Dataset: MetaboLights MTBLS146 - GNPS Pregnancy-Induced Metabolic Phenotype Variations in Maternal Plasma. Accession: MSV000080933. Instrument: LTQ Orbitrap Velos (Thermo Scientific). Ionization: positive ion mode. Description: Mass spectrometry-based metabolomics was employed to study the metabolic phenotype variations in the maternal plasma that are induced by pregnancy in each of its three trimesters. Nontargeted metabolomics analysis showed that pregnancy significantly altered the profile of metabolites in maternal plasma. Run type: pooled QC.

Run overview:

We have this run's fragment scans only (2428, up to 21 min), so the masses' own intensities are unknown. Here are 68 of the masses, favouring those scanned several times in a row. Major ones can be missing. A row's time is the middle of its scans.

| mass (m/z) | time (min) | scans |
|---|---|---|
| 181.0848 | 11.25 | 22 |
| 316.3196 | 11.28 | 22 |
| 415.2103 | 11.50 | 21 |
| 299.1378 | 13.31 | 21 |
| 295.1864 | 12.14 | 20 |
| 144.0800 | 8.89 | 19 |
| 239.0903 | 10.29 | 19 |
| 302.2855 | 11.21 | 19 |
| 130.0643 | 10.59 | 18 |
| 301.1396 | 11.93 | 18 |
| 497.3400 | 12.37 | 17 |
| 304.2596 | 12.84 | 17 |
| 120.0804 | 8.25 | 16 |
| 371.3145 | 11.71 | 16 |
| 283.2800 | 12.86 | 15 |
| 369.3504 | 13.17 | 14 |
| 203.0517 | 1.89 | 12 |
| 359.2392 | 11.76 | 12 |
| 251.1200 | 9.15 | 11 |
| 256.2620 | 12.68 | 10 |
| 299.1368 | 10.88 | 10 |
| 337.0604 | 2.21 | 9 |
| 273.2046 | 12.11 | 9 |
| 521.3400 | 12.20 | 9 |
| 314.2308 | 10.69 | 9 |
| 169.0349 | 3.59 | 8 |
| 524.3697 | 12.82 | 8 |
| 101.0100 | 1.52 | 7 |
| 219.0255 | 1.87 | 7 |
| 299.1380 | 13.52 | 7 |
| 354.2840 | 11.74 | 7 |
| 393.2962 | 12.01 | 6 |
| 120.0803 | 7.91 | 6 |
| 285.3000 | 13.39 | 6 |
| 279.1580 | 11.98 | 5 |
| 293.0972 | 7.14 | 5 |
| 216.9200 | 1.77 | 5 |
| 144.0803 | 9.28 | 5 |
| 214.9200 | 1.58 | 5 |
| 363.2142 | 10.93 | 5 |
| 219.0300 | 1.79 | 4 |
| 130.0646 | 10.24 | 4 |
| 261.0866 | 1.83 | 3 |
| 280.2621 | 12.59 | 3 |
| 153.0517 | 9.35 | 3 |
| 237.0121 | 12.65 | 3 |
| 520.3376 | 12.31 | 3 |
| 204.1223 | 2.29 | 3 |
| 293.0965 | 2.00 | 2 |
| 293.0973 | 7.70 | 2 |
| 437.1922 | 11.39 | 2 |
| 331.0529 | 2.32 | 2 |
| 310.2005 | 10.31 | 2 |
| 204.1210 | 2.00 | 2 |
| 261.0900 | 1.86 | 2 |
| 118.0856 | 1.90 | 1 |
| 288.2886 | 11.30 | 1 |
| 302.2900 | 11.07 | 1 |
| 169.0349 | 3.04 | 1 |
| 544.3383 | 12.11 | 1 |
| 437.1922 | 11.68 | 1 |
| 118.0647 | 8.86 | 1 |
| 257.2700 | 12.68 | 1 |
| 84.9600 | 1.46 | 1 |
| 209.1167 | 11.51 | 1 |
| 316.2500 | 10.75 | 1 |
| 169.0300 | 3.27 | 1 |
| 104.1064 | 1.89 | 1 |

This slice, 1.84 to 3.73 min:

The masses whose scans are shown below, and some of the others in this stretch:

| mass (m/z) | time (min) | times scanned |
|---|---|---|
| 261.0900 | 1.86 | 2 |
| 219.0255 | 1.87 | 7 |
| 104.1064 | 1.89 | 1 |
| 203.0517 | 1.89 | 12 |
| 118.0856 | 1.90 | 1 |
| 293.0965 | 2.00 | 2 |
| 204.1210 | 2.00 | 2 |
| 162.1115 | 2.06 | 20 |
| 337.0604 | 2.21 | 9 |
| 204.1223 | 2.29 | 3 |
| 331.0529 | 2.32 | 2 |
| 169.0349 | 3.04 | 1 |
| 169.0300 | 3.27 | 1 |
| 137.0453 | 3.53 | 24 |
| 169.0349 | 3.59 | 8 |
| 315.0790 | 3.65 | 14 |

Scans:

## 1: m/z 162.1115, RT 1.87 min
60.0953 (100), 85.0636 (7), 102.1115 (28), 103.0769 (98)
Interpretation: Best ion formula, uncertain: C7H16NO3+. A better scan would help confirm this.

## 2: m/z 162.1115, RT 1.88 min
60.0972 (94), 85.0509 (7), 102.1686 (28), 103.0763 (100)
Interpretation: Best ion formula, uncertain: C7H16NO3+. A better scan would help confirm this. Some main peaks are unassigned, so the spectrum may be mixed.

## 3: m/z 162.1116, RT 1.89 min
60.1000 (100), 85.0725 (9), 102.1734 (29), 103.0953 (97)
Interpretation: Best ion formula, uncertain: C7H16NO3+. A better scan would help confirm this. Some main peaks are unassigned, so the spectrum may be mixed.

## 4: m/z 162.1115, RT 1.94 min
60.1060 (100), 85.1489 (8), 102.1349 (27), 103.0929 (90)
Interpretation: Best ion formula, uncertain: C7H16NO3+. A better scan would help confirm this. Some main peaks are unassigned, so the spectrum may be mixed.

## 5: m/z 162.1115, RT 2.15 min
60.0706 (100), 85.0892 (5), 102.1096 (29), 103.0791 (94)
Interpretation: Best ion formula, uncertain: C7H16NO3+. A better scan would help confirm this. Some main peaks are unassigned, so the spectrum may be mixed.

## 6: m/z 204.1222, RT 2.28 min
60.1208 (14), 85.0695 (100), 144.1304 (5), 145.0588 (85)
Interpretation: Best ion formula, uncertain: C9H18NO4+. A better scan would help confirm this. Some main peaks are unassigned, so the spectrum may be mixed.

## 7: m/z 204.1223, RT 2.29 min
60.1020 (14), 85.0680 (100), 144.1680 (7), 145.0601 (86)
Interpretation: The ion is C9H18NO4+. A better scan would help confirm this. Some main peaks are unassigned, so the spectrum may be mixed.

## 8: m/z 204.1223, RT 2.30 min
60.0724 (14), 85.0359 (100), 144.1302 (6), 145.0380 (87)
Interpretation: The ion is C9H18NO4+. A better scan would help confirm this.

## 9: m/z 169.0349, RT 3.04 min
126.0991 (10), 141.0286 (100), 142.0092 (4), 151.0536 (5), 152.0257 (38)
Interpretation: Best ion formula, uncertain: C5H5N4O3+. A better scan would help confirm this.

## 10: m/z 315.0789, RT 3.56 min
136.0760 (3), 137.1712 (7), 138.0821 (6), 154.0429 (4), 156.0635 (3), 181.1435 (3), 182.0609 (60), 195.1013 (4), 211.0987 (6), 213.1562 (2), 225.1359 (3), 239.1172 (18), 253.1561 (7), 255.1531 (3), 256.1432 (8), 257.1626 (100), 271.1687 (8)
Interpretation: The ion is C10H16N2NaO8+. A better scan would help confirm this. Some main peaks are unassigned, so the spectrum may be mixed.

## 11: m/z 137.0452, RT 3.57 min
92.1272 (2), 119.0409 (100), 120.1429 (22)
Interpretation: Best ion formula, uncertain: C5H5N4O+. A better scan would help confirm this. Some main peaks are unassigned, so the spectrum may be mixed.

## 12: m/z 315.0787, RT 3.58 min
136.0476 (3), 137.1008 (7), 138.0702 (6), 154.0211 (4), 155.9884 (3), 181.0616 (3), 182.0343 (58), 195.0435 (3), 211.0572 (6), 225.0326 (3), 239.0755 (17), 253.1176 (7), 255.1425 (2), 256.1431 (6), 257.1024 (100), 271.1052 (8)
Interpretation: Best ion formula, uncertain: C10H16N2NaO8+. A better scan would help confirm this. Some main peaks are unassigned, so the spectrum may be mixed.

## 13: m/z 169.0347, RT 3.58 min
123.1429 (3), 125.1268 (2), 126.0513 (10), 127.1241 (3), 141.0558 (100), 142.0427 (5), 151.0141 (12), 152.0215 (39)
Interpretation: The ion is C5H5N4O3+. A better scan would help confirm this. Some main peaks are unassigned, so the spectrum may be mixed.

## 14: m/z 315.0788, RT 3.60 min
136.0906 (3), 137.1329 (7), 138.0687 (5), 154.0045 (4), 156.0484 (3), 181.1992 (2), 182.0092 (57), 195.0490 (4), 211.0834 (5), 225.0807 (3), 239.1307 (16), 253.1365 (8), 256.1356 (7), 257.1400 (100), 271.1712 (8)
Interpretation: Best ion formula, uncertain: C10H16N2NaO8+. A better scan would help confirm this. Some main peaks are unassigned, so the spectrum may be mixed.

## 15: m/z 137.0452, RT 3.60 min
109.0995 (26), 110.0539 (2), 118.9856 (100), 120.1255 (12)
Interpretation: Best ion formula, uncertain: C5H5N4O+. A better scan would help confirm this. Some main peaks are unassigned, so the spectrum may be mixed.

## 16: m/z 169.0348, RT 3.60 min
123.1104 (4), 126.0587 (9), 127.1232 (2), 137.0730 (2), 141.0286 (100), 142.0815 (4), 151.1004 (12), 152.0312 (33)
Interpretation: Best ion formula, uncertain: C5H5N4O3+. A better scan would help confirm this.

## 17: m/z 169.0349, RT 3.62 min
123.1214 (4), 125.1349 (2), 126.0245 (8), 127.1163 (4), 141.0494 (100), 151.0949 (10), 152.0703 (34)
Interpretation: Best ion formula, uncertain: C5H5N4O3+. A better scan would help confirm this. Some main peaks are unassigned, so the spectrum may be mixed.

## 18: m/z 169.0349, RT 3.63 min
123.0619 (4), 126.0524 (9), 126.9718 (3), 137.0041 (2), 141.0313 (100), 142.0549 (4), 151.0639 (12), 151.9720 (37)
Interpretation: Best ion formula, uncertain: C5H5N4O3+. A better scan would help confirm this. Some main peaks are unassigned, so the spectrum may be mixed.

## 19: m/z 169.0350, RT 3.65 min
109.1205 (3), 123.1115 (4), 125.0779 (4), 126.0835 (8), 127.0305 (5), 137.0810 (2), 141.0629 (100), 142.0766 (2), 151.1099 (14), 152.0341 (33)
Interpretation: Best ion formula, uncertain: C5H5N4O3+. A better scan would help confirm this. Some main peaks are unassigned, so the spectrum may be mixed.

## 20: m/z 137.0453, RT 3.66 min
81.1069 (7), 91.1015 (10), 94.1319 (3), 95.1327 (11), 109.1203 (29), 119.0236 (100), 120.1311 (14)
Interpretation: Best ion formula, uncertain: C4H9O5+. A better scan would help confirm this. Some main peaks are unassigned, so the spectrum may be mixed.

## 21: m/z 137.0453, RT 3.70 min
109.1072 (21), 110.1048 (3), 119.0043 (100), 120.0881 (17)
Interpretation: Best ion formula, uncertain: C4H9O5+. A better scan would help confirm this. Some main peaks are unassigned, so the spectrum may be mixed.

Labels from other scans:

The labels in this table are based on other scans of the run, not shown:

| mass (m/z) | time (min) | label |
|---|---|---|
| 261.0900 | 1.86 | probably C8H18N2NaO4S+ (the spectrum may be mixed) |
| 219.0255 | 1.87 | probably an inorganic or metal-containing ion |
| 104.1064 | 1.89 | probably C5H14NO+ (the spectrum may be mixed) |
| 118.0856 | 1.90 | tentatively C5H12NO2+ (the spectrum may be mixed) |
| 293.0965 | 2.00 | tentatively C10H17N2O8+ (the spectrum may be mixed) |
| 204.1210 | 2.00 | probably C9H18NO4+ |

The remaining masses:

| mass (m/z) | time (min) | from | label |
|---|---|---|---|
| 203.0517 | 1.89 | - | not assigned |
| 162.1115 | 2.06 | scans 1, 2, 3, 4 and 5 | tentatively C7H16NO3+ |
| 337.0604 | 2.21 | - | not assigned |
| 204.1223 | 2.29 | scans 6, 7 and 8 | tentatively C9H18NO4+ (the spectrum may be mixed) |
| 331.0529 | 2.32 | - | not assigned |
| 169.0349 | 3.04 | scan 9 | tentatively C5H5N4O3+ |
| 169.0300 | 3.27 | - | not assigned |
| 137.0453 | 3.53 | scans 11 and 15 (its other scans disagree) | tentatively C5H5N4O+ (the spectrum may be mixed) |
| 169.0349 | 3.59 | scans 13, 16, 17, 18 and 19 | probably C5H5N4O3+ (the spectrum may be mixed) |
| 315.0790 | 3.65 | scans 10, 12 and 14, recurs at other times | probably C10H16N2NaO8+ (the spectrum may be mixed) (perhaps background, or a peak's tail) |